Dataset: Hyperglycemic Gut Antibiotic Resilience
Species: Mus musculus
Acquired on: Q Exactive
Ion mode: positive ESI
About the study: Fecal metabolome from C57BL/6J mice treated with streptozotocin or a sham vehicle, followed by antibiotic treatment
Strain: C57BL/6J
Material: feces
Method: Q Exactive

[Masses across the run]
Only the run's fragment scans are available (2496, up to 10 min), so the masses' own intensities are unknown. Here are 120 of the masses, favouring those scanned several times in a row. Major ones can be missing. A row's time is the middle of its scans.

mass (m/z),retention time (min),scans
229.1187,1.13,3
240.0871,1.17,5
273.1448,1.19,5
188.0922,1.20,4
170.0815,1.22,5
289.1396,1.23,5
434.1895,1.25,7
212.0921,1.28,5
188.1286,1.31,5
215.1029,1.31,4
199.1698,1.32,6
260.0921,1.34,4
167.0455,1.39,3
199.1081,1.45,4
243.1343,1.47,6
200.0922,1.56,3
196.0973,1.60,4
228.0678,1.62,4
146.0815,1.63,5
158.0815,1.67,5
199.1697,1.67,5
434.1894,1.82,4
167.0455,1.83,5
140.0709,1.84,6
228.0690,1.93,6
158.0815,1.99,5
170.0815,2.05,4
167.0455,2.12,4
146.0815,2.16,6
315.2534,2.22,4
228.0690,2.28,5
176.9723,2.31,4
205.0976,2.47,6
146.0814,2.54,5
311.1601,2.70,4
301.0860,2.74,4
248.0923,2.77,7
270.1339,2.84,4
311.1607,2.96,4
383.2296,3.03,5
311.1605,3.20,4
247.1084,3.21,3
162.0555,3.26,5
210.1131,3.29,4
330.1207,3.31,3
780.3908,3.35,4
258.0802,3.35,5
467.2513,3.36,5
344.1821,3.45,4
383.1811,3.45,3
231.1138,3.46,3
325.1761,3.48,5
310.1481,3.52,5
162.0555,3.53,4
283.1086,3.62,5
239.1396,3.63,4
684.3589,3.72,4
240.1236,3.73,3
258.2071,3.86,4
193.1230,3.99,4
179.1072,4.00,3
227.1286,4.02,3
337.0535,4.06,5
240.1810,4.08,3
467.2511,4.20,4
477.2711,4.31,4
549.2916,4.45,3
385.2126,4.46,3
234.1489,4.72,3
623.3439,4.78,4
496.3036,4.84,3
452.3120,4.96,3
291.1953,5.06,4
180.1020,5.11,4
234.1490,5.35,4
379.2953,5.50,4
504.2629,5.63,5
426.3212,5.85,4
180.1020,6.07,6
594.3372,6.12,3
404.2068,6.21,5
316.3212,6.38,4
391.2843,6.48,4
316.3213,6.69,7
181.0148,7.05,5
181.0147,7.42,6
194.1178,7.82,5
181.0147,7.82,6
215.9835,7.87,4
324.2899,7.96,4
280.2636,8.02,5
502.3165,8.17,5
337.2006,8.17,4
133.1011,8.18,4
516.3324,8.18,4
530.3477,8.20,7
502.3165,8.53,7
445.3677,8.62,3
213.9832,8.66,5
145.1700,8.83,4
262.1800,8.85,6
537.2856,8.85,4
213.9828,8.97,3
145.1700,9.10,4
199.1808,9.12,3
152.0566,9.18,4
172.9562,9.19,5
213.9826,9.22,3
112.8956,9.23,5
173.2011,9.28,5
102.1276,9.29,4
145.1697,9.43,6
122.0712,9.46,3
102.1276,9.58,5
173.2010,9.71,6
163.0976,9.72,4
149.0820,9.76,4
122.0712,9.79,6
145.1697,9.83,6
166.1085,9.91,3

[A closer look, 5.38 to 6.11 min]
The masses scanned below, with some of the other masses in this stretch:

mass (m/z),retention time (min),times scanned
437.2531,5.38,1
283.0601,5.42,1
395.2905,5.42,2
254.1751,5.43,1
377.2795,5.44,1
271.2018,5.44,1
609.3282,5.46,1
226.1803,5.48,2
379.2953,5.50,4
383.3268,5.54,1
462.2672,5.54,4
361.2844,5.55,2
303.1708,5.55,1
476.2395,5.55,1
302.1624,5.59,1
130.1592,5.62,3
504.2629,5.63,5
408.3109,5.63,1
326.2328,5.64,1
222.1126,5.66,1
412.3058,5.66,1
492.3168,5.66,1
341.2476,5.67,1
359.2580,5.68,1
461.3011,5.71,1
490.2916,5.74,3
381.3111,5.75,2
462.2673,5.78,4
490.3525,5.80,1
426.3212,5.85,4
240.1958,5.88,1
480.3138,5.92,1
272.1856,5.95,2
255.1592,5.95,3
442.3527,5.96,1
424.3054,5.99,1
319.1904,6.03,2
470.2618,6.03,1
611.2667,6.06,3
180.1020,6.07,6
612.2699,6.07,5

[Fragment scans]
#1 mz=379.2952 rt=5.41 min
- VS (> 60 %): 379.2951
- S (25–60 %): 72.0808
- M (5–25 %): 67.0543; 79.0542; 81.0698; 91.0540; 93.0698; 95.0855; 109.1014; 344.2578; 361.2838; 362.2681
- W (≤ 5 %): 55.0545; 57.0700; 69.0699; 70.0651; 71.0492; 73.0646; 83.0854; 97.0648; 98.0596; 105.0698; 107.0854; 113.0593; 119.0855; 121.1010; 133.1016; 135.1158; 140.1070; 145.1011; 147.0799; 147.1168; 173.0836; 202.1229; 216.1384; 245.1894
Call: C22H39N2O3+; most likely C22H38N2O3 as [M+H]+. No structure assigned.
Peak assignments: 55.0545 = C4H7+; 57.0700 = C4H9+; 67.0543 = C5H7+; 69.0699 = C5H9+; 70.0651 = C4H8N+; 71.0492 = C4H7O+; 72.0808 = C4H10N+; 79.0542 = C6H7+; 81.0698 = C6H9+; 91.0540 = C7H7+; 93.0698 = C7H9+; 95.0855 = C7H11+; 97.0648 = C6H9O+; 105.0698 = C8H9+; 107.0854 = C8H11+; 109.1014 = C8H13+; 113.0593 = C6H9O2+; 119.0855 = C9H11+; 121.1010 = C9H13+; 133.1016 = C10H13+; 145.1011 = C11H13+; 147.0799 = C10H11O+; 147.1168 = C11H15+; 245.1894 = C17H25O+; 344.2578 = C22H34NO2+ loss of H2O + NH3; 361.2838 = C22H37N2O2+ loss of H2O; 362.2681 = C22H36NO3+ loss of NH3; 379.2951 = C22H39N2O3+ precursor

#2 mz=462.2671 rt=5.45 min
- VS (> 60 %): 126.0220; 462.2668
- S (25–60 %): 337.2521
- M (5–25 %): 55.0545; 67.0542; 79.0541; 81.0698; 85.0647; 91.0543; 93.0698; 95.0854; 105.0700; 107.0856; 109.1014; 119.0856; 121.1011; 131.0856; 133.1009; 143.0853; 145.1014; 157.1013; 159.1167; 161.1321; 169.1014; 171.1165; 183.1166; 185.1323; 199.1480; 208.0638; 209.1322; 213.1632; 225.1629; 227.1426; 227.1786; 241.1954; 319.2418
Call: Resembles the [M+H-2H2O]+ spectrum of Taurocholic acid (CC(CCC(O)=NCCS(=O)(=O)O)C1CCC2C3C(O)CC4CC(O)CCC4(C)C3CC(O)C12C, m/z 480.2778); the precursor differs by -H2O. Ion formula C26H40NO4S+. Treat the relationship as a lead only.
Peak assignments: 55.0545 = C4H7+; 67.0542 = C5H7+; 79.0541 = C6H7+; 81.0698 = C6H9+; 85.0647 = C5H9O+; 91.0543 = C7H7+; 93.0698 = C7H9+; 95.0854 = C7H11+; 105.0700 = C8H9+; 107.0856 = C8H11+; 109.1014 = C8H13+; 119.0856 = C9H11+; 121.1011 = C9H13+; 126.0220 = C2H8NO3S+; 131.0856 = C10H11+; 133.1009 = C10H13+; 143.0853 = C11H11+; 145.1014 = C11H13+; 157.1013 = C12H13+; 159.1167 = C12H15+; 161.1321 = C12H17+; 169.1014 = C13H13+; 171.1165 = C13H15+; 183.1166 = C14H15+; 185.1323 = C14H17+; 199.1480 = C15H19+; 208.0638 = C7H14NO4S+; 209.1322 = C16H17+; 213.1632 = C16H21+; 225.1629 = C17H21+; 227.1786 = C17H23+; 241.1954 = C18H25+; 319.2418 = C24H31+; 337.2521 = C24H33O+; 462.2668 = C26H40NO4S+ precursor

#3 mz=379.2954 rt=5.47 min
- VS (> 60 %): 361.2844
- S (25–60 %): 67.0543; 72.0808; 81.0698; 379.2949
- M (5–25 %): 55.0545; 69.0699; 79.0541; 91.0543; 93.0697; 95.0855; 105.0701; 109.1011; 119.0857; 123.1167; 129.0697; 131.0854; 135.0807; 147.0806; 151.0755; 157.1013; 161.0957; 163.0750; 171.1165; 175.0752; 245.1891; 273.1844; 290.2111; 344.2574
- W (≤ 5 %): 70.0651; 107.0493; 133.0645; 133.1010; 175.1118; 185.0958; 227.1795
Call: C22H39N2O3+; most likely C22H38N2O3 as [M+H]+. No structure assigned.
Peak assignments: 55.0545 = C4H7+; 67.0543 = C5H7+; 69.0699 = C5H9+; 70.0651 = C4H8N+; 72.0808 = C4H10N+; 79.0541 = C6H7+; 81.0698 = C6H9+; 91.0543 = C7H7+; 93.0697 = C7H9+; 95.0855 = C7H11+; 105.0701 = C8H9+; 107.0493 = C7H7O+; 109.1011 = C8H13+; 119.0857 = C9H11+; 123.1167 = C9H15+; 129.0697 = C10H9+; 131.0854 = C10H11+; 133.0645 = C9H9O+; 133.1010 = C10H13+; 135.0807 = C9H11O+; 147.0806 = C10H11O+; 151.0755 = C9H11O2+; 157.1013 = C12H13+; 161.0957 = C11H13O+; 163.0750 = C10H11O2+; 171.1165 = C13H15+; 175.0752 = C11H11O2+; 175.1118 = C12H15O+; 185.0958 = C13H13O+; 245.1891 = C17H25O+; 290.2111 = C18H28NO2+ loss of C4H11NO; 344.2574 = C22H34NO2+ loss of H2O + NH3; 361.2844 = C22H37N2O2+ loss of H2O; 379.2949 = C22H39N2O3+ precursor

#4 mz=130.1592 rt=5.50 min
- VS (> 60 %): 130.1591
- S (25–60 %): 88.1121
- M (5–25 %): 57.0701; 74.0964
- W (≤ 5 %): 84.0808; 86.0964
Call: The ion is C8H20N+. Possibly formed in the source.
Peak assignments: 57.0701 = C4H9+ loss of C4H11N; 74.0964 = C4H12N+ loss of C4H8; 86.0964 = C5H12N+ loss of C3H8; 88.1121 = C5H14N+ loss of C3H6; 130.1591 = C8H20N+ precursor

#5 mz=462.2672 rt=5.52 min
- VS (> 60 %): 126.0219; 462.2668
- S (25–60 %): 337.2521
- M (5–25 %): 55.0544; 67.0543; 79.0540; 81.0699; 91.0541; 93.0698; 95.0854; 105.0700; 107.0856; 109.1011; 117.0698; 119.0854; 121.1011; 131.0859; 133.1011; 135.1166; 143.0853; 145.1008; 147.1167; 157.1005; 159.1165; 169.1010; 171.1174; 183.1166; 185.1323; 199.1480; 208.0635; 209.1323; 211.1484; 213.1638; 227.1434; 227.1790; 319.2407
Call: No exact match. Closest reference: (((7a,12b)-7,12-dihydroxy-24-oxocholan-24-yl)amino)ethanesulfonic acid, CC(CCC(=O)NCCS(=O)(=O)O)C1CCC2C3C(O)CC4CCCCC4(C)C3CC(O)C12C ([M+H-2H2O]+ 464.2829), shifted by -2.0157 (-H2). That gives C26H40NO4S+. Treat the relationship as a lead only.
Peak assignments: 55.0544 = C4H7+; 67.0543 = C5H7+; 79.0540 = C6H7+; 81.0699 = C6H9+; 91.0541 = C7H7+; 93.0698 = C7H9+; 95.0854 = C7H11+; 105.0700 = C8H9+; 107.0856 = C8H11+; 109.1011 = C8H13+; 117.0698 = C9H9+; 119.0854 = C9H11+; 121.1011 = C9H13+; 126.0219 = C2H8NO3S+; 131.0859 = C10H11+; 133.1011 = C10H13+; 135.1166 = C10H15+; 143.0853 = C11H11+; 145.1008 = C11H13+; 147.1167 = C11H15+; 157.1005 = C12H13+; 159.1165 = C12H15+; 169.1010 = C13H13+; 171.1174 = C13H15+; 183.1166 = C14H15+; 185.1323 = C14H17+; 199.1480 = C15H19+; 208.0635 = C7H14NO4S+; 209.1323 = C16H17+; 211.1484 = C16H19+; 213.1638 = C16H21+; 227.1434 = C16H19O+; 227.1790 = C17H23+; 319.2407 = C24H31+; 337.2521 = C24H33O+; 462.2668 = C26H40NO4S+ precursor

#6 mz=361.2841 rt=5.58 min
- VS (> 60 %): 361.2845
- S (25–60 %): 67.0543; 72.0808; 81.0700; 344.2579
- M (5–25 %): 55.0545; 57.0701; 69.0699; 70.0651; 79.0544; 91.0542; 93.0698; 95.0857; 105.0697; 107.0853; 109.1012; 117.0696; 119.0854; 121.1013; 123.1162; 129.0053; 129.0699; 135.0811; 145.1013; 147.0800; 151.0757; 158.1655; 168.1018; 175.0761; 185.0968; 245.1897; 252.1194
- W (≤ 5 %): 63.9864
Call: Comes out with scan 1, and the two masses fit one molecule, C22H38N2O3, as [M+H]+ there and [M+H-H2O]+ here. So this ion is probably C22H37N2O2+.
Peak assignments: 55.0545 = C4H7+; 57.0701 = C4H9+; 67.0543 = C5H7+; 69.0699 = C5H9+; 70.0651 = C4H8N+; 72.0808 = C4H10N+; 79.0544 = C6H7+; 81.0700 = C6H9+; 91.0542 = C7H7+; 93.0698 = C7H9+; 95.0857 = C7H11+; 105.0697 = C8H9+; 107.0853 = C8H11+; 109.1012 = C8H13+; 117.0696 = C9H9+; 119.0854 = C9H11+; 121.1013 = C9H13+; 123.1162 = C9H15+; 129.0699 = C10H9+; 135.0811 = C9H11O+; 145.1013 = C11H13+; 147.0800 = C10H11O+; 151.0757 = C9H11O2+; 168.1018 = C9H14NO2+; 175.0761 = C11H11O2+; 185.0968 = C13H13O+; 245.1897 = C17H25O+; 344.2579 = C22H34NO2+ loss of NH3; 361.2845 = C22H37N2O2+ precursor

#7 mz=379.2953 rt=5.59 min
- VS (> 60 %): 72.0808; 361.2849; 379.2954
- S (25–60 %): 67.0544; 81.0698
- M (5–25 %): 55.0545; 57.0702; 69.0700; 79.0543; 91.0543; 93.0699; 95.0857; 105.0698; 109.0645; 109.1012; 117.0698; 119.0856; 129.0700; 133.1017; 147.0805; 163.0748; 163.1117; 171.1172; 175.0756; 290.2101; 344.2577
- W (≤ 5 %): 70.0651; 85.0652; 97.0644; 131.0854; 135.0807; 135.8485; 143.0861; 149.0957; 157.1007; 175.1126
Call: C22H39N2O3+; most likely C22H38N2O3 as [M+H]+. No structure assigned.
Peak assignments: 55.0545 = C4H7+; 57.0702 = C4H9+; 67.0544 = C5H7+; 69.0700 = C5H9+; 70.0651 = C4H8N+; 72.0808 = C4H10N+; 79.0543 = C6H7+; 81.0698 = C6H9+; 85.0652 = C5H9O+; 91.0543 = C7H7+; 93.0699 = C7H9+; 95.0857 = C7H11+; 97.0644 = C6H9O+; 105.0698 = C8H9+; 109.0645 = C7H9O+; 109.1012 = C8H13+; 117.0698 = C9H9+; 119.0856 = C9H11+; 129.0700 = C10H9+; 131.0854 = C10H11+; 133.1017 = C10H13+; 135.0807 = C9H11O+; 143.0861 = C11H11+; 147.0805 = C10H11O+; 149.0957 = C10H13O+; 157.1007 = C12H13+; 163.0748 = C10H11O2+; 163.1117 = C11H15O+; 171.1172 = C13H15+; 175.0756 = C11H11O2+; 175.1126 = C12H15O+; 290.2101 = C18H28NO2+ loss of C4H11NO; 344.2577 = C22H34NO2+ loss of H2O + NH3; 361.2849 = C22H37N2O2+ loss of H2O; 379.2954 = C22H39N2O3+ precursor

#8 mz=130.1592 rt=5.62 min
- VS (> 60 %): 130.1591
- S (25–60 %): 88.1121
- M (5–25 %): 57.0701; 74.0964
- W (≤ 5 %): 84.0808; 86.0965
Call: The ion is C8H20N+. Possibly formed in the source.
Peak assignments: 57.0701 = C4H9+ loss of C4H11N; 74.0964 = C4H12N+ loss of C4H8; 86.0965 = C5H12N+ loss of C3H8; 88.1121 = C5H14N+ loss of C3H6; 130.1591 = C8H20N+ precursor

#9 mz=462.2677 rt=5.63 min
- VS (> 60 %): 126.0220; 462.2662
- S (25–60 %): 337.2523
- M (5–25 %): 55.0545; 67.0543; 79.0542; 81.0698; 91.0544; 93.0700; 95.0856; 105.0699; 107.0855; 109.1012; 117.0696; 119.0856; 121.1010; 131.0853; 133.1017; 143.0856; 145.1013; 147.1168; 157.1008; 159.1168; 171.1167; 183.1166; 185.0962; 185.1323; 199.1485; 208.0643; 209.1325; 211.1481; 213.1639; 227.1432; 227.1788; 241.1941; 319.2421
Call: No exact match. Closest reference: Taurocholic acid, CC(CCC(O)=NCCS(=O)(=O)O)C1CCC2C3C(O)CC4CC(O)CCC4(C)C3CC(O)C12C ([M+H-2H2O]+ 480.2778), shifted by -18.0106 (-H2O). Ion formula C26H40NO4S+. The scaffold is a hypothesis.
Peak assignments: 55.0545 = C4H7+; 67.0543 = C5H7+; 79.0542 = C6H7+; 81.0698 = C6H9+; 91.0544 = C7H7+; 93.0700 = C7H9+; 95.0856 = C7H11+; 105.0699 = C8H9+; 107.0855 = C8H11+; 109.1012 = C8H13+; 117.0696 = C9H9+; 119.0856 = C9H11+; 121.1010 = C9H13+; 126.0220 = C2H8NO3S+; 131.0853 = C10H11+; 133.1017 = C10H13+; 143.0856 = C11H11+; 145.1013 = C11H13+; 147.1168 = C11H15+; 157.1008 = C12H13+; 159.1168 = C12H15+; 171.1167 = C13H15+; 183.1166 = C14H15+; 185.1323 = C14H17+; 199.1485 = C15H19+; 208.0643 = C7H14NO4S+; 209.1325 = C16H17+; 211.1481 = C16H19+; 213.1639 = C16H21+; 227.1788 = C17H23+; 241.1941 = C18H25+; 319.2421 = C24H31+; 337.2523 = C24H33O+; 462.2662 = C26H40NO4S+ precursor

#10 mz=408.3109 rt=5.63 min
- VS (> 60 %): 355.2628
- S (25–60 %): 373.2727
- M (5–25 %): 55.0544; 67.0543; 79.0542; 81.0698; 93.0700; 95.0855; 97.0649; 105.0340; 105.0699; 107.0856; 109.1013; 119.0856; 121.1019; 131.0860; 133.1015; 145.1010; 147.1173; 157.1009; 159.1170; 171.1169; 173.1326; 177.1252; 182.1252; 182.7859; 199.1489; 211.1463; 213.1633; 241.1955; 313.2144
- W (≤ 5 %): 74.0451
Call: The ion is C24H42NO4+. Class: Steroids and steroid derivatives.
Structure candidates for C24H38O4 [M+NH4]+, most likely first: Apocholic acid, CC(CCC(=O)O)C1CCC2=C3CCC4CC(O)CCC4(C)C3CC(O)C21C, p=0.37; 7alpha-hydroxy-3-oxo-5beta-cholan-24-oate, CC(CCC(=O)O)C1CCC2C3C(O)CC4CC(=O)CCC4(C)C3CCC12C, p=0.07; not listed, p=0.56
Peak assignments: 55.0544 = C4H7+; 67.0543 = C5H7+; 79.0542 = C6H7+; 81.0698 = C6H9+; 93.0700 = C7H9+; 95.0855 = C7H11+; 97.0649 = C6H9O+; 105.0340 = C7H5O+; 105.0699 = C8H9+; 107.0856 = C8H11+; 109.1013 = C8H13+; 119.0856 = C9H11+; 121.1019 = C9H13+; 131.0860 = C10H11+; 133.1015 = C10H13+; 145.1010 = C11H13+; 147.1173 = C11H15+; 157.1009 = C12H13+; 159.1170 = C12H15+; 171.1169 = C13H15+; 173.1326 = C13H17+; 199.1489 = C15H19+; 213.1633 = C16H21+; 313.2144 = C21H29O2+; 355.2628 = C24H35O2+ loss of 2 H2O + NH3; 373.2727 = C24H37O3+ loss of H2O + NH3

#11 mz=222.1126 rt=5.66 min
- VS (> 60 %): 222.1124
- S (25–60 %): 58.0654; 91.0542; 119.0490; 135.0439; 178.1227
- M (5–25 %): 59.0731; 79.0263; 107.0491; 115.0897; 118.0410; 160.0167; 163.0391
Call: The ion is C12H16NO3+.
Peak assignments: 58.0654 = C3H8N+; 91.0542 = C7H7+; 107.0491 = C7H7O+; 118.0410 = C8H6O+•; 119.0490 = C8H7O+; 135.0439 = C8H7O2+ loss of C4H9NO; 163.0391 = C9H7O3+ loss of C3H9N; 178.1227 = C11H16NO+ loss of CO2; 222.1124 = C12H16NO3+ precursor

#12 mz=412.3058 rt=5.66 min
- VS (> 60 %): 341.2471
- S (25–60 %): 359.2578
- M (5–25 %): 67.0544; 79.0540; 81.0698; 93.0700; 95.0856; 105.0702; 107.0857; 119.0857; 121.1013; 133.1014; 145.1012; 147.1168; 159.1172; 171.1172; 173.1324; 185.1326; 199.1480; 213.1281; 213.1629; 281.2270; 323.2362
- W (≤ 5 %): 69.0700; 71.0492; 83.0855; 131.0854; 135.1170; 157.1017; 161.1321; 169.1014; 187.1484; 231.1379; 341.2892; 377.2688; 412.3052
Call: Tentatively Norcholic acid, CC(CC(=O)O)C1CCC2C3C(O)CC4CC(O)CCC4(C)C3CC(O)C12C (C23H38O5, [M+NH4]+).
Structure candidates for C23H38O5 [M+NH4]+, most likely first: Norcholic acid, CC(CC(=O)O)C1CCC2C3C(O)CC4CC(O)CCC4(C)C3CC(O)C12C, p=0.52; CC(CCC(=O)O)C1CCC2C1C(O)CC1C2C(O)CC2CC(O)CCC21C, p=0.08; CC(CCC(=O)O)C1CCC2C3C(O)CC4CC(O)CCC4C3CC(O)C12C, p=0.05; Noravicholic acid, CC(CC(=O)O)C1C(O)CC2C3C(O)CC4CC(O)CCC4(C)C3CCC21C, p=0.04; CC(CCC(=O)O)C1C(O)CC2C1CCC1C2C(O)CC2CC(O)CCC21C, p=0.04; not listed, p=0.27
Peak assignments: 67.0544 = C5H7+; 79.0540 = C6H7+; 81.0698 = C6H9+; 83.0855 = C6H11+; 93.0700 = C7H9+; 95.0856 = C7H11+; 105.0702 = C8H9+; 107.0857 = C8H11+; 119.0857 = C9H11+; 121.1013 = C9H13+; 131.0854 = C10H11+; 133.1014 = C10H13+; 145.1012 = C11H13+; 147.1168 = C11H15+; 159.1172 = C12H15+; 161.1321 = C12H17+; 171.1172 = C13H15+; 173.1324 = C13H17+; 185.1326 = C14H17+; 199.1480 = C15H19+; 213.1281 = C15H17O+; 213.1629 = C16H21+; 281.2270 = C21H29+; 323.2362 = C23H31O+; 341.2471 = C23H33O2+; 359.2578 = C23H35O3+ loss of 2 H2O + NH3; 377.2688 = C23H37O4+ loss of H2O + NH3; 412.3052 = C23H42NO5+ precursor

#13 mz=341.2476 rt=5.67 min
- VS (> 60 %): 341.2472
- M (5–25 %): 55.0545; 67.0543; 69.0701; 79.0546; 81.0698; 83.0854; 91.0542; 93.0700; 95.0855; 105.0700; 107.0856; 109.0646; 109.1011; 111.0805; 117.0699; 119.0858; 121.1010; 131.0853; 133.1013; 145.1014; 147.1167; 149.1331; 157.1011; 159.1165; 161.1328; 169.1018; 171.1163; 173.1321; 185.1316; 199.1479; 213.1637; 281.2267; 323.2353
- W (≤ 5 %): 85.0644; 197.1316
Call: The ion is C23H33O2+.
Peak assignments: 55.0545 = C4H7+; 67.0543 = C5H7+; 69.0701 = C5H9+; 79.0546 = C6H7+; 81.0698 = C6H9+; 83.0854 = C6H11+; 85.0644 = C5H9O+; 91.0542 = C7H7+; 93.0700 = C7H9+; 95.0855 = C7H11+; 105.0700 = C8H9+; 107.0856 = C8H11+; 109.0646 = C7H9O+; 109.1011 = C8H13+; 111.0805 = C7H11O+; 117.0699 = C9H9+; 119.0858 = C9H11+; 121.1010 = C9H13+; 131.0853 = C10H11+; 133.1013 = C10H13+; 145.1014 = C11H13+; 147.1167 = C11H15+; 149.1331 = C11H17+; 157.1011 = C12H13+; 159.1165 = C12H15+; 161.1328 = C12H17+; 169.1018 = C13H13+; 171.1163 = C13H15+; 173.1321 = C13H17+; 185.1316 = C14H17+; 197.1316 = C15H17+; 199.1479 = C15H19+; 213.1637 = C16H21+; 281.2267 = C21H29+ loss of C2H4O2; 323.2353 = C23H31O+ loss of H2O; 341.2472 = C23H33O2+ precursor

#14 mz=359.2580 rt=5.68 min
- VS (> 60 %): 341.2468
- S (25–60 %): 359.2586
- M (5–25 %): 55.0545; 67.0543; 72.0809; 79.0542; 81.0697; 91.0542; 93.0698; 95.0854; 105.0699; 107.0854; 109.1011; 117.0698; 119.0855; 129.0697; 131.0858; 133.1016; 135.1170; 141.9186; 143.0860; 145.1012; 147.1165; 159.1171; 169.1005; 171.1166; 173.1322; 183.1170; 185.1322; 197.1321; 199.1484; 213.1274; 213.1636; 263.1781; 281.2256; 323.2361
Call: Elutes with scan 12, and together they fit one molecule, C23H38O5, as [M+NH4]+ there and [M+H-2H2O]+ here. That would make the ion C23H35O3+.
Peak assignments: 67.0543 = C5H7+; 79.0542 = C6H7+; 81.0697 = C6H9+; 91.0542 = C7H7+; 93.0698 = C7H9+; 95.0854 = C7H11+; 105.0699 = C8H9+; 107.0854 = C8H11+; 109.1011 = C8H13+; 117.0698 = C9H9+; 119.0855 = C9H11+; 129.0697 = C10H9+; 131.0858 = C10H11+; 133.1016 = C10H13+; 135.1170 = C10H15+; 143.0860 = C11H11+; 145.1012 = C11H13+; 147.1165 = C11H15+; 159.1171 = C12H15+; 169.1005 = C13H13+; 171.1166 = C13H15+; 173.1322 = C13H17+; 183.1170 = C14H15+; 185.1322 = C14H17+; 197.1321 = C15H17+; 199.1484 = C15H19+; 213.1636 = C16H21+; 281.2256 = C21H29+ loss of C2H6O3; 323.2361 = C23H31O+ loss of 2 H2O; 341.2468 = C23H33O2+ loss of H2O; 359.2586 = C23H35O3+ precursor

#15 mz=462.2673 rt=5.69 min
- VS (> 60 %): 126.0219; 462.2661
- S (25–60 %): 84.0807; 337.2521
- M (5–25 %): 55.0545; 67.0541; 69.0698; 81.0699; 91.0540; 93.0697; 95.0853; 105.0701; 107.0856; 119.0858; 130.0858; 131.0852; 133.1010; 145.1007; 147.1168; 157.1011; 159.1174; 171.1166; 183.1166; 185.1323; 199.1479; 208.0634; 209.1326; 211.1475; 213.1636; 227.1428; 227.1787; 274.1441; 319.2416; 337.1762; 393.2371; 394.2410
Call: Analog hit: (((7a,12b)-7,12-dihydroxy-24-oxocholan-24-yl)amino)ethanesulfonic acid | CC(CCC(=O)NCCS(=O)(=O)O)C1CCC2C3C(O)CC4CCCCC4(C)C3CC(O)C12C | [M+H-2H2O]+ | delta -2.0157 | -H2. Ion formula C26H40NO4S+. Treat the relationship as a lead only.
Peak assignments: 55.0545 = C4H7+; 67.0541 = C5H7+; 69.0698 = C5H9+; 81.0699 = C6H9+; 91.0540 = C7H7+; 93.0697 = C7H9+; 95.0853 = C7H11+; 105.0701 = C8H9+; 107.0856 = C8H11+; 119.0858 = C9H11+; 126.0219 = C2H8NO3S+; 131.0852 = C10H11+; 133.1010 = C10H13+; 145.1007 = C11H13+; 147.1168 = C11H15+; 157.1011 = C12H13+; 159.1174 = C12H15+; 171.1166 = C13H15+; 183.1166 = C14H15+; 185.1323 = C14H17+; 199.1479 = C15H19+; 208.0634 = C7H14NO4S+; 209.1326 = C16H17+; 211.1475 = C16H19+; 213.1636 = C16H21+; 227.1428 = C16H19O+; 227.1787 = C17H23+; 319.2416 = C24H31+; 337.2521 = C24H33O+; 462.2661 = C26H40NO4S+ precursor

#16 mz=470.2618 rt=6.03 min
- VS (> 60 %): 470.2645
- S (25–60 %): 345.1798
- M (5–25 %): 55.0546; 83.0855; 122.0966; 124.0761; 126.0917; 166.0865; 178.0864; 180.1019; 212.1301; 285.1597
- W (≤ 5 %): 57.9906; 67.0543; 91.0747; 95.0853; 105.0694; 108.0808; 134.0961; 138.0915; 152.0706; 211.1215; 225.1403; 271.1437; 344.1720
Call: Small ions: 134.0961 C9H12N+, 126.0917 C7H12NO+, 124.0761 C7H10NO+, 122.0966 C8H12N+, 108.0808 C7H10N+, 105.0694 C8H9+, 95.0853 C7H11+, 83.0855 C6H11+, 67.0543 C5H7+, 55.0546 C4H7+.

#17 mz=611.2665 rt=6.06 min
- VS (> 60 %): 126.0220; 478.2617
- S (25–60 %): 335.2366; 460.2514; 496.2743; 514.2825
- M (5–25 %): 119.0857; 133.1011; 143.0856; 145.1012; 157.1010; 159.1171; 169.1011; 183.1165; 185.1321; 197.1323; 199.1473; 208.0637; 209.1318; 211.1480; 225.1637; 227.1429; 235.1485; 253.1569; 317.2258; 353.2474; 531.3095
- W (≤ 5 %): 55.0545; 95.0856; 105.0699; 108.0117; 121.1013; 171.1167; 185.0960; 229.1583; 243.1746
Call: C26H47N2O10S2+; most likely C26H43NO10S2 as [M+NH4]+. No structure assigned.
Structure candidates for C26H43NO10S2 [M+NH4]+, most likely first: CC(CCC(=O)NCCS(=O)(=O)O)C1CCC2C3C(=O)CC4CC(OS(=O)(=O)O)CCC4(C)C3CC(O)C12C (in silico), p=0.06; CC(CCC(=O)NCCS(=O)(=O)O)C1CCC2C3C(OS(=O)(=O)O)CC4CC(=O)CCC4(C)C3CC(O)C12C (in silico), p=0.04; not listed, p=0.90
Peak assignments: 55.0545 = C4H7+; 95.0856 = C7H11+; 105.0699 = C8H9+; 108.0117 = C2H6NO2S+; 119.0857 = C9H11+; 121.1013 = C9H13+; 126.0220 = C2H8NO3S+; 133.1011 = C10H13+; 143.0856 = C11H11+; 145.1012 = C11H13+; 157.1010 = C12H13+; 159.1171 = C12H15+; 169.1011 = C13H13+; 171.1167 = C13H15+; 183.1165 = C14H15+; 185.0960 = C13H13O+; 185.1321 = C14H17+; 197.1323 = C15H17+; 199.1473 = C15H19+; 208.0637 = C7H14NO4S+; 211.1480 = C16H19+; 225.1637 = C17H21+; 227.1429 = C16H19O+; 229.1583 = C16H21O+; 243.1746 = C17H23O+; 253.1569 = C10H25N2O3S+; 460.2514 = C22H38NO9+; 478.2617 = C22H40NO10+; 496.2743 = C23H46NO6S2+; 514.2825 = C26H44NO7S+ loss of H3NO3S; 531.3095 = C26H47N2O7S+ loss of SO3

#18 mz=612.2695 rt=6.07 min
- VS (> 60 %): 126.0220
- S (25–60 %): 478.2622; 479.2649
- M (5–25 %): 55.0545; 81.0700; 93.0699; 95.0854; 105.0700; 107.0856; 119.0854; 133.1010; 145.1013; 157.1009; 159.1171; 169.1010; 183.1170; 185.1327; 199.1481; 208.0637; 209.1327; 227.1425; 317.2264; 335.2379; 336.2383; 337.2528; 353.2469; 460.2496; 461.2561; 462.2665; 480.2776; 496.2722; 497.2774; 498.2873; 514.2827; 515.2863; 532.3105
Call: C26H47N2O10S2+; most likely C26H43NO10S2 as [M+NH4]+. No structure assigned. What was isolated is the M+1 isotope of that ion.

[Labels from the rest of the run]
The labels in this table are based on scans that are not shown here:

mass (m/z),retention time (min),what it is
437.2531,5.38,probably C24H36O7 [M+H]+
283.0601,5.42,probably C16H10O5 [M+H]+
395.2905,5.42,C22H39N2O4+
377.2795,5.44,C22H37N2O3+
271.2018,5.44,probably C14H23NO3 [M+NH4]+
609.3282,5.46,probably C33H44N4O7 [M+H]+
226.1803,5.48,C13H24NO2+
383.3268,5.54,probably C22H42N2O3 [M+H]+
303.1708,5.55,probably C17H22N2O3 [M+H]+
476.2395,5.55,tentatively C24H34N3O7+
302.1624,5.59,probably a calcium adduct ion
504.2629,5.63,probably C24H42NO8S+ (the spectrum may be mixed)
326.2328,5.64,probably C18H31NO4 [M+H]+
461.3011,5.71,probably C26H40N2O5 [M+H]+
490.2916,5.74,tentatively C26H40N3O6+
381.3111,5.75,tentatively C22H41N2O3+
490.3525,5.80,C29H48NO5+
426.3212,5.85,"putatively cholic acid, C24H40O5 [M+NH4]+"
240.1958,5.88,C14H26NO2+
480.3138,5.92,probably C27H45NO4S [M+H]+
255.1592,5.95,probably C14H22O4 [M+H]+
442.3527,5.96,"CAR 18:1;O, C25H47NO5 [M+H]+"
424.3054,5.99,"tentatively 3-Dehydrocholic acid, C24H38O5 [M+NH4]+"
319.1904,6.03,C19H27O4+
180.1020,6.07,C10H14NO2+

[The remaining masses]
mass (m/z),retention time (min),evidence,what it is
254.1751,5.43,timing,probably [M+H]+ of the molecule that gives 271.2018 (C14H23NO3)
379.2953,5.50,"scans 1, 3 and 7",probably C22H38N2O3 [M+H]+
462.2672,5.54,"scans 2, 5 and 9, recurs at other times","C26H40NO4S+ (perhaps background, or a peak's tail)"
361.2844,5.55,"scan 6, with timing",probably [M+H-H2O]+ of the molecule that gives 379.2953 (C22H38N2O3)
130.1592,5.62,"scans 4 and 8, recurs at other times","C8H20N+ (perhaps background, or a peak's tail)"
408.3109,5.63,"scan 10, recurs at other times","C24H42NO4+ (perhaps background, or a peak's tail)"
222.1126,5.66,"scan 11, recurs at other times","C12H16NO3+ (perhaps background, or a peak's tail)"
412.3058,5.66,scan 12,"tentatively Norcholic acid, C23H38O5 [M+NH4]+"
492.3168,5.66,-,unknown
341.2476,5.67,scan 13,C23H33O2+
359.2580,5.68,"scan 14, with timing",probably [M+H-2H2O]+ of the molecule that gives 412.3058 (tentatively Norcholic acid)
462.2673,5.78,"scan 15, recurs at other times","C26H40NO4S+ (perhaps background, or a peak's tail)"
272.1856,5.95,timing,probably [M+NH4]+ of the molecule that gives 255.1592 (C14H22O4)
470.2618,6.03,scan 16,unknown
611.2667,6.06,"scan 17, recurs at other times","probably C26H43NO10S2 [M+NH4]+ (perhaps background, or a peak's tail)"
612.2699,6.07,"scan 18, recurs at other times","perhaps an isotope peak of C26H47N2O10S2+ (perhaps background, or a peak's tail)"

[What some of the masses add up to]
- At 5.44 min, 2 masses probably come from one molecule, C14H23NO3: 271.2018 [M+NH4]+ and 254.1751 [M+H]+.
- At 5.50 min, 2 masses probably come from one molecule, C22H38N2O3: 379.2953 [M+H]+ and 361.2844 [M+H-H2O]+.
- At 5.66 min, 2 masses probably come from one molecule, tentatively Norcholic acid (C23H38O5): 412.3058 [M+NH4]+ and 359.2580 [M+H-2H2O]+.
- At 5.95 min, 2 masses probably come from one molecule, C14H22O4: 255.1592 [M+H]+ and 272.1856 [M+NH4]+.